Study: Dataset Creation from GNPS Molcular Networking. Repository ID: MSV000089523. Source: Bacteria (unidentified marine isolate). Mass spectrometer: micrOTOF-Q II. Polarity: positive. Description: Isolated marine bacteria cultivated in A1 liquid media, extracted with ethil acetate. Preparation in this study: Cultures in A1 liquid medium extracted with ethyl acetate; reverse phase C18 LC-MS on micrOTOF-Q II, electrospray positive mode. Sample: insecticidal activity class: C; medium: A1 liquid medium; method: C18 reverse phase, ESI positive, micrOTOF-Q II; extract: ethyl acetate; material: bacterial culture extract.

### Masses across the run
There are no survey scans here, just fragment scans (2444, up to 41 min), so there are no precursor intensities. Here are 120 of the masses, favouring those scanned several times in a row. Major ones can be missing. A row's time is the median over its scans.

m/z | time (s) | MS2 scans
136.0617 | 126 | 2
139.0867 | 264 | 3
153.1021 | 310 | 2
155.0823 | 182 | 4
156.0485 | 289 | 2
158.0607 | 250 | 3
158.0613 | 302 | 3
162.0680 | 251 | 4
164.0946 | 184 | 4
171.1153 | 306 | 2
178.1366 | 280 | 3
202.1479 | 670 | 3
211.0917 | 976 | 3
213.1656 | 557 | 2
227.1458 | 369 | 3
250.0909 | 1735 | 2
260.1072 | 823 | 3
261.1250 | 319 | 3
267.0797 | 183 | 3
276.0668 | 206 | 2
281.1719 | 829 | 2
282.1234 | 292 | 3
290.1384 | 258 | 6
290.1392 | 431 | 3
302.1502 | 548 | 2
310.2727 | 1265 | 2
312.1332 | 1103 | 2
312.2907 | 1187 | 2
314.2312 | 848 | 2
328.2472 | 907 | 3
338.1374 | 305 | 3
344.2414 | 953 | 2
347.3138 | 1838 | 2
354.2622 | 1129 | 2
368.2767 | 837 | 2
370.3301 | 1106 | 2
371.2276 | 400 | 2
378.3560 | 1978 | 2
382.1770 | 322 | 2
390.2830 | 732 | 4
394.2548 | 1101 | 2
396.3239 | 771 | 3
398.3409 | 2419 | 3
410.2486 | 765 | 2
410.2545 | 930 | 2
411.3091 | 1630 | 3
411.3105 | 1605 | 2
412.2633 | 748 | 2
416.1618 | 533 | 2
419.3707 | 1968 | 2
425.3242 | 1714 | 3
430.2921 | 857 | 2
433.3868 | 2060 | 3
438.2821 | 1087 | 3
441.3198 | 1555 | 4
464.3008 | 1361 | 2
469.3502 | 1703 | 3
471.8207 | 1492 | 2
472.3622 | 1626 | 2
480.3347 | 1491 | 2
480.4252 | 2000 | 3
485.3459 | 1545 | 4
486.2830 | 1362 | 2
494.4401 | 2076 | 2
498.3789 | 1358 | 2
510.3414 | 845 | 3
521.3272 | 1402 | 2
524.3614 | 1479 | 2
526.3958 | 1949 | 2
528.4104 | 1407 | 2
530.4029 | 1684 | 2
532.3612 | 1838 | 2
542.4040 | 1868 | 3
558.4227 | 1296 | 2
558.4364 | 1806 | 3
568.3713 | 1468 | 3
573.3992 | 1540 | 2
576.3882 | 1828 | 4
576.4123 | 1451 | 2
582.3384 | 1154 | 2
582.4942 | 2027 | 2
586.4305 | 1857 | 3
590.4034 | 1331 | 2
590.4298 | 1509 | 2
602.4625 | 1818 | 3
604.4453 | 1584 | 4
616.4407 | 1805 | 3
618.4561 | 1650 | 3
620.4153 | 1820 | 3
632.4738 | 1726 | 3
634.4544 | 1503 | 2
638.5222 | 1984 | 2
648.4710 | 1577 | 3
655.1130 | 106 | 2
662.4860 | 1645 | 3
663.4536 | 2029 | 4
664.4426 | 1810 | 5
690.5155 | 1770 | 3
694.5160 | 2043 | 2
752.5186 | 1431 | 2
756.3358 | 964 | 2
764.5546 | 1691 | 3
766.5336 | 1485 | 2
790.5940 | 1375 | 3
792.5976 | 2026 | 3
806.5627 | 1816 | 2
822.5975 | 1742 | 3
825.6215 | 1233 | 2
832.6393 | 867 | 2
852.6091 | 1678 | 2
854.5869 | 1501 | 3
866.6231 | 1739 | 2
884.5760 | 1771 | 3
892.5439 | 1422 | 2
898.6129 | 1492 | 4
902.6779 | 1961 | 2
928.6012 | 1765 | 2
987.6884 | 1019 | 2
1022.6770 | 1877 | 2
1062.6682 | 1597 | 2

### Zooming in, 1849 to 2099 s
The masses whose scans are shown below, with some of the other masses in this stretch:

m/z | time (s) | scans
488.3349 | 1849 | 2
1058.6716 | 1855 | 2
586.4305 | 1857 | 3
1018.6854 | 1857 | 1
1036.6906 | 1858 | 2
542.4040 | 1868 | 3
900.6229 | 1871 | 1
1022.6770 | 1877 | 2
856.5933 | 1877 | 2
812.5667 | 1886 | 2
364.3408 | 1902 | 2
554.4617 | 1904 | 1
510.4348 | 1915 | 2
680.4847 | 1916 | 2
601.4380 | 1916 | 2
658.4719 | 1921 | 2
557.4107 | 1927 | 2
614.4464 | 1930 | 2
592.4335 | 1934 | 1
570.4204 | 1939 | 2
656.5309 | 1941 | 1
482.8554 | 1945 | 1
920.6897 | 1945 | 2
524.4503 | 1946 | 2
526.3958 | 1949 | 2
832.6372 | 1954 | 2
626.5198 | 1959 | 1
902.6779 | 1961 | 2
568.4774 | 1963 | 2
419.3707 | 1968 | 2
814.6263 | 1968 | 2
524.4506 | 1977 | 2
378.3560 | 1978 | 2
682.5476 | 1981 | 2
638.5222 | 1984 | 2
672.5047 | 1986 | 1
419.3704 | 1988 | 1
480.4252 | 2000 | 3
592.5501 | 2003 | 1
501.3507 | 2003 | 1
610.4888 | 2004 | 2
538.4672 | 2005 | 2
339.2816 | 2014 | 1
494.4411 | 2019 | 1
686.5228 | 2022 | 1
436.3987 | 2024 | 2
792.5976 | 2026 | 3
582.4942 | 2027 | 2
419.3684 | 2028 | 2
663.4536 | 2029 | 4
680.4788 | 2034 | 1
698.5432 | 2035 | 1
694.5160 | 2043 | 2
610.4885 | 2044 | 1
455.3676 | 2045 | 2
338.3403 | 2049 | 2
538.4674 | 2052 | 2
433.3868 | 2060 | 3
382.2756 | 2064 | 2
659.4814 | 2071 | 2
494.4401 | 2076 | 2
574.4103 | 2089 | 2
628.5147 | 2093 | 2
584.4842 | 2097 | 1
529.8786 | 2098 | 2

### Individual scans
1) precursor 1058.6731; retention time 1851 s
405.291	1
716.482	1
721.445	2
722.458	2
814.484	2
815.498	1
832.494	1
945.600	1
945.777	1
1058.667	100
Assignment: Likely formula C53H93N7O13 ([M+Na]+, ion C53H93N7NaO13+).
Candidates for C53H93N7O13 [M+Na]+, with the chance of each: CC(C)CCCCCCCCCCC1OC(=O)C(CC(C)C)NC(=O)C(CC(C)C)NC(=O)C(CC(=O)O)NC(=O)C(C(C)C)NC(=O)C(CC(C)C)NC(=O)C(CC(C)C)NC(=O)C(CCC(=O)O)NC1=O (0.20); Surfactin C, CC(C)CCCCCCCCCC1CC(O)=NC(CCC(=O)O)C(O)=NC(CC(C)C)C(O)=NC(CC(C)C)C(O)=NC(C(C)C)C(O)=NC(CC(=O)O)C(O)=NC(CC(C)C)C(O)=NC(CC(C)C)C(=O)O1 (0.09); CCC(C)CCCCCCC1CC(=O)NC(CCC(=O)OC)C(=O)NC(CC(C)C)C(=O)NC(CC(C)C)C(=O)NC(C(C)C)C(=O)NC(CC(=O)OC)C(=O)NC(CC(C)C)C(=O)NC(CC(C)C)C(=O)O1 (0.05); CCC(C)C1NC(=O)C(CC(C)C)NC(=O)C(CC(C)C)NC(=O)C(CCC(=O)O)NC(=O)CC(CCCCCCCCC(C)C)OC(=O)C(CC(C)C)NC(=O)C(CC(C)C)NC(=O)C(CC(=O)O)NC1=O (in silico) (0.03); something else (0.63)

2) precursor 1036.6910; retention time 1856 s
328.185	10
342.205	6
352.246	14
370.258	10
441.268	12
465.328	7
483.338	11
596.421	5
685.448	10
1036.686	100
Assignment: Elutes with scan 1, and together they fit one molecule, C53H93N7O13, as [M+Na]+ there and [M+H]+ here. [M+H]+ of C53H93N7O13; a weak lead is Pumilacidin B, CC(C)CCCCCCCCCC1CC(=O)NC(CCC(=O)O)C(=O)NC(CC(C)C)C(=O)NC(CC(C)C)C(=O)NC(CC(C)C)C(=O)NC(CC(=O)O)C(=O)NC(CC(C)C)C(=O)NC(C(C)C)C(=O)O1 or something close to it.

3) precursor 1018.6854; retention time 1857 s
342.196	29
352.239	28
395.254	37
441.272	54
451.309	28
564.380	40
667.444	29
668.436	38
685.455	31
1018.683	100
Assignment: [M+H-H2O]+ of C53H93N7O13; a weak lead is Surfactin C, CC(C)CCCCCCCCCC1CC(O)=NC(CCC(=O)O)C(O)=NC(CC(C)C)C(O)=NC(CC(C)C)C(O)=NC(C(C)C)C(O)=NC(CC(=O)O)C(O)=NC(CC(C)C)C(O)=NC(CC(C)C)C(=O)O1 or something close to it.
Candidates for C53H93N7O13 [M+H-H2O]+, with the chance of each: Surfactin C, CC(C)CCCCCCCCCC1CC(O)=NC(CCC(=O)O)C(O)=NC(CC(C)C)C(O)=NC(CC(C)C)C(O)=NC(C(C)C)C(O)=NC(CC(=O)O)C(O)=NC(CC(C)C)C(O)=NC(CC(C)C)C(=O)O1 (0.25); something else (0.75)

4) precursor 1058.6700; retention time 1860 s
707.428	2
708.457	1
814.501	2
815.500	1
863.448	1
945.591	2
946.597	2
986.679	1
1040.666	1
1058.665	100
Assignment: Comes out with scan 2, and together they fit one molecule, C53H93N7O13, as [M+H]+ there and [M+Na]+ here. The ion is then C53H93N7NaO13+.
Peak assignments: 1040.666: C53H91N7NaO12+ (H2O lost); 1058.665: precursor

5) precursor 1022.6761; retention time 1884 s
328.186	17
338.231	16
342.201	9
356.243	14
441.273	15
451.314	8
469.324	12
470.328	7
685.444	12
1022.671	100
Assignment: Likely formula C52H91N7O13 ([M+H]+, ion C52H92N7O13+).
Candidates for C52H91N7O13 [M+H]+, with the chance of each: CCC(C)C1NC(=O)C(CC(C)C)NC(=O)C(CC(=O)O)NC(=O)C(C(C)C)NC(=O)C(CC(C)C)NC(=O)C(CC(C)C)NC(=O)C(CCC(=O)O)NC(=O)CC(CCCCCCCCC(C)C)OC1=O (0.09); Surfactin B, CC(C)CCCCCCCCC1CC(=O)NC(CCC(=O)O)C(=O)NC(CC(C)C)C(=O)NC(CC(C)C)C(=O)NC(C(C)C)C(=O)NC(CC(=O)O)C(=O)NC(CC(C)C)C(=O)NC(CC(C)C)C(=O)O1 (0.07); Surfactin, CCCCCCCCCCCC1CC(=O)NC(CCC(=O)O)C(=O)NC(CC(C)C)C(=O)NC(CC(C)C)C(=O)NC(C(C)C)C(=O)NC(CC(=O)O)C(=O)NC(CC(C)C)C(=O)NC(CC(C)C)C(=O)O1 (0.03); something else (0.81)

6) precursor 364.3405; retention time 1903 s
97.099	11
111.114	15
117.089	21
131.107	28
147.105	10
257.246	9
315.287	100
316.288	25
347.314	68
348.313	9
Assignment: Likely formula C20H42O4 ([M+NH4]+, ion C20H46NO4+).
Peak assignments: 97.099: C7H13+; 117.089: C6H13O2+; 131.107: C7H15O2+; 315.287: C19H39O3+; 347.314: C20H43O4+ (NH3 lost)

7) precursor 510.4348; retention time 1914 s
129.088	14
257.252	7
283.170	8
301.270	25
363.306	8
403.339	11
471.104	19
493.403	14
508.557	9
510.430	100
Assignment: Tentative composition C27H60NO7+. A better scan would help confirm this.

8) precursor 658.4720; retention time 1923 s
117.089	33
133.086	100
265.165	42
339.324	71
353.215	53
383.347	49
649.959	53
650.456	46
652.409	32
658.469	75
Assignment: Tentative composition C32H68NO12+.

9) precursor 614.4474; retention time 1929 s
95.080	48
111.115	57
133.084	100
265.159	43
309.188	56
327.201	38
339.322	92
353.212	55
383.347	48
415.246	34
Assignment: Tentative composition C30H64NO11+.

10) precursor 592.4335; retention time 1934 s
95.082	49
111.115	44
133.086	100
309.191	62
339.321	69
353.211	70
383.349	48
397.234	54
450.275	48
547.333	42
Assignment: Small ions: 111.115 C8H15+.

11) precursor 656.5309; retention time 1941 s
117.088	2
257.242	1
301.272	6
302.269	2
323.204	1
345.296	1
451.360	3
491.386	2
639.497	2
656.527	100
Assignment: The ion is C34H74NO10+.
Peak assignments: 301.272: C18H37O3+; 302.269: C17H36NO3+; 323.204: C15H31O7+; 345.296: C20H41O4+; 451.360: C24H51O7+; 639.497: C34H71O10+ (NH3 lost); 656.527: precursor

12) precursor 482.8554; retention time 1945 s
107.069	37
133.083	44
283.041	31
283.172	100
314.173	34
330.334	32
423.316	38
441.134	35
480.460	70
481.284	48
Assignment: Small ions: 107.069 C4H11O3+.

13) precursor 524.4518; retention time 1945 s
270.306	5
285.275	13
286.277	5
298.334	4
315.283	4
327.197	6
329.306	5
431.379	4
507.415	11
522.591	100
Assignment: Tentative composition C28H62NO7+. Some main peaks are unassigned, so the spectrum may be mixed.

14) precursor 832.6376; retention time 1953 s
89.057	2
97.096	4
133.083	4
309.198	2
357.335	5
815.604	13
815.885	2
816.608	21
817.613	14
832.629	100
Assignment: Tentative composition C42H90NO14+. A better scan would help confirm this.
Peak assignments: 357.335: C22H45O3+; 815.604: C42H87O14+ (NH3 lost); 816.608: C41H86NO14+ (CH4 lost); 832.629: precursor

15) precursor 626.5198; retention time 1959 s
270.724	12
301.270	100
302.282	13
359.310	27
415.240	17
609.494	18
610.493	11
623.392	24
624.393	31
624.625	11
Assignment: Neutral losses: NH3 to 609.494.

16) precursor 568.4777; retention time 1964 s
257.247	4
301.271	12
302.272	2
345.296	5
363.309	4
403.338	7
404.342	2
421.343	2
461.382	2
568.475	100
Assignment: Likely formula C30H62O8 ([M+NH4]+, ion C30H66NO8+).
Peak assignments: 257.247: C16H33O2+; 301.271: C18H37O3+; 363.309: C20H43O5+; 568.475: precursor

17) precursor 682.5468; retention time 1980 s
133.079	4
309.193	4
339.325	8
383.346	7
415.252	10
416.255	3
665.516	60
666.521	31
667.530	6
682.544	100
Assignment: Likely formula C36H72O10 ([M+NH4]+, ion C36H76NO10+).
Candidates for C36H72O10 [M+NH4]+, with the chance of each: CCCCCCCCC=CCCCCCCCCOCCOCCOCCOCCOCCOCCOCCOCCOCCO (0.45); CCCCCCCCCCCCCCCCCCCC(=O)OCCOCCOCCOCCOCCOCCOCCOCCO (in silico) (0.04); something else (0.51)
Peak assignments: 339.325: C22H43O2+; 415.252: C18H39O10+; 665.516: C36H73O10+ (NH3 lost); 682.544: precursor

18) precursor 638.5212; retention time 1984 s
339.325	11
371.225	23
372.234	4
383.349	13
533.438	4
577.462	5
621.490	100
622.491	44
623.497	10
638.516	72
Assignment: The ion is C34H72NO9+.
Peak assignments: 339.325: C22H43O2+; 371.225: C16H35O9+; 533.438: C30H61O7+ (C4H11NO2 lost); 577.462: C32H65O8+ (C2H7NO lost); 621.490: C34H69O9+ (NH3 lost); 638.516: precursor

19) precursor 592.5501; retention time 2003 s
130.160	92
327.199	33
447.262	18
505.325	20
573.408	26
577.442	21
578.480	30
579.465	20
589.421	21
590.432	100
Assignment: Small ions: 130.160 C8H20N+.

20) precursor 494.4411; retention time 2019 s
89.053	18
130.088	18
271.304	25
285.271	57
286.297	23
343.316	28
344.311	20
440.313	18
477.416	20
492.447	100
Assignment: Neutral losses: NH3 to 477.416. Small ions: 130.088 C6H12NO2+.

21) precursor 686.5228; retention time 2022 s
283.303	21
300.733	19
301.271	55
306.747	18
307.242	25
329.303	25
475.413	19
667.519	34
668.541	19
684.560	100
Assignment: Unknown.

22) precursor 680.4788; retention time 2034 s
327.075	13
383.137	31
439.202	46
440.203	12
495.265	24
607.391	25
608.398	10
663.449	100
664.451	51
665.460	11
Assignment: The ion is C42H67NO4P+.
Peak assignments: 383.137: C22H24O4P+; 439.202: C26H32O4P+; 495.265: C30H40O4P+ (C12H27N lost); 607.391: C38H56O4P+ (C4H11N lost); 663.449: C42H64O4P+ (NH3 lost); 664.451: C41H63NO4P+ (CH4 lost)

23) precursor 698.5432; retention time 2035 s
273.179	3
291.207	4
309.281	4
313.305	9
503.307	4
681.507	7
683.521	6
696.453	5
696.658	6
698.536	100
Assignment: Neutral losses: NH3 to 681.507.

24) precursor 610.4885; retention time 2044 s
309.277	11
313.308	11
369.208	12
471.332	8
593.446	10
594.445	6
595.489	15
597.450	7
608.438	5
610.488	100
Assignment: No confident match or formula.

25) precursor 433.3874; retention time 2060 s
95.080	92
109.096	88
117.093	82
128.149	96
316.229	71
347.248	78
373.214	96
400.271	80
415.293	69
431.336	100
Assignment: Unknown.

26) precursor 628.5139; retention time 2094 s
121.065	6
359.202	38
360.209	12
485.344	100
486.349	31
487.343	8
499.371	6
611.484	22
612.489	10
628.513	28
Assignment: Ranked ion formulas (unconfirmed): C43H66NO2+, score 0.09. Neutral losses: NH3 to 611.484.

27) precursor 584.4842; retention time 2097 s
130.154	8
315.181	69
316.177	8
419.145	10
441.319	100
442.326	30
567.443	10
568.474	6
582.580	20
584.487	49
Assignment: Ranked ion formulas (unconfirmed): C34H66NO6+, score 0.08.

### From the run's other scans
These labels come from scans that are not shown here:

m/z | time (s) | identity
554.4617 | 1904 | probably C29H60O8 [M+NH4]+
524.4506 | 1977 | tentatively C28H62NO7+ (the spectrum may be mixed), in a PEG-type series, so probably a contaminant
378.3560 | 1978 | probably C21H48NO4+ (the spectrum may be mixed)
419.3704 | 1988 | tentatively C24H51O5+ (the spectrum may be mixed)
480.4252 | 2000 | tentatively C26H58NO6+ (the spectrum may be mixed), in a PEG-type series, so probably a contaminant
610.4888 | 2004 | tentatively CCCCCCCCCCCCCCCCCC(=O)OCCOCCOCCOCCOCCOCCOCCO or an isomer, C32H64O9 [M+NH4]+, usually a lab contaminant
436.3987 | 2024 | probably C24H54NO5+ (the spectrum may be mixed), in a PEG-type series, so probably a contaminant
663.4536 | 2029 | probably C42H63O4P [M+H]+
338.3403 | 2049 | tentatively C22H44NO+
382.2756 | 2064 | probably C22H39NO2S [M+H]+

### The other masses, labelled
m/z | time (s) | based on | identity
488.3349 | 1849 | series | probably an ethoxylated polymer, in a series with steps of C2H4O
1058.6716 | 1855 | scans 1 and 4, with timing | probably [M+Na]+ of the molecule that gives 1036.6906 (tentatively Pumilacidin B or an isomer)
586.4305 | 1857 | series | probably an ethoxylated polymer, in a series with steps of C2H4O
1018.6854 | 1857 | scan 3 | tentatively Surfactin C or an isomer, C53H93N7O13 [M+H-H2O]+
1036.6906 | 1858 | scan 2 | tentatively Pumilacidin B or an isomer, C53H93N7O13 [M+H]+
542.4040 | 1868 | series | probably an ethoxylated polymer, in a series with steps of C2H4O
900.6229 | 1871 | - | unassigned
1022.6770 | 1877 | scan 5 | probably C52H91N7O13 [M+H]+
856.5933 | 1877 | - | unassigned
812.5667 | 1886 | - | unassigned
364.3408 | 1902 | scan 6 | probably C20H42O4 [M+NH4]+
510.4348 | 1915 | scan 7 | tentatively C27H60NO7+
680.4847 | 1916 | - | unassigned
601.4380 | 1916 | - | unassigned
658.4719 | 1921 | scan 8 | tentatively C32H68NO12+
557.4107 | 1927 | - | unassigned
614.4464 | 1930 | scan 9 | tentatively C30H64NO11+
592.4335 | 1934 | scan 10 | unassigned
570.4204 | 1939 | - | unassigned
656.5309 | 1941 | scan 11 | C34H74NO10+, in a PEG-type series, so probably a contaminant
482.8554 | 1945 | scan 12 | unassigned
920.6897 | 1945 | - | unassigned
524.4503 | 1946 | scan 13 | tentatively C28H62NO7+ (the spectrum may be mixed), in a PEG-type series, so probably a contaminant
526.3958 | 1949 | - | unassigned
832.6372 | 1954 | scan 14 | tentatively C42H90NO14+
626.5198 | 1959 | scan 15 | unassigned
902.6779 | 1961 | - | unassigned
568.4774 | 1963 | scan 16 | probably C30H62O8 [M+NH4]+, in a PEG-type series, so probably a contaminant
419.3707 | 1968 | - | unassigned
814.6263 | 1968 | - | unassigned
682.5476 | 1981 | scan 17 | probably C36H72O10 [M+NH4]+
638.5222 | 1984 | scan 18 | C34H72NO9+
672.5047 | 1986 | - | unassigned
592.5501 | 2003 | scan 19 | unassigned
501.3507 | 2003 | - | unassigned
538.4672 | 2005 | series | probably an ethoxylated polymer, in a series with steps of C2H4O
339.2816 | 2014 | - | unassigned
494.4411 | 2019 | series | probably an ethoxylated polymer, in a series with steps of C2H4O
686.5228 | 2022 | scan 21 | unassigned
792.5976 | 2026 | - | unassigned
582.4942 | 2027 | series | probably an ethoxylated polymer, in a series with steps of C2H4O
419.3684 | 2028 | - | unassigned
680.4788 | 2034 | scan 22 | C42H67NO4P+
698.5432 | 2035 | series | probably an ethoxylated polymer, in a series with steps of C2H4O
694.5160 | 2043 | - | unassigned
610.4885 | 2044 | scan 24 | unassigned
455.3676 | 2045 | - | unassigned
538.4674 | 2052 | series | probably an ethoxylated polymer, in a series with steps of C2H4O
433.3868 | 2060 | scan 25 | unassigned
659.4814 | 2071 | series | probably an ethoxylated polymer, in a series with steps of C2H4O
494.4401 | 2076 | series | probably an ethoxylated polymer, in a series with steps of C2H4O
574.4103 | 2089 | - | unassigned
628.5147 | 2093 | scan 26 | unassigned
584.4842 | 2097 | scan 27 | unassigned
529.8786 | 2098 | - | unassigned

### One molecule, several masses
- At 1858 s, 2 masses probably come from one molecule, tentatively Pumilacidin B or an isomer (C53H93N7O13): 1036.6906 [M+H]+ and 1058.6716 [M+Na]+.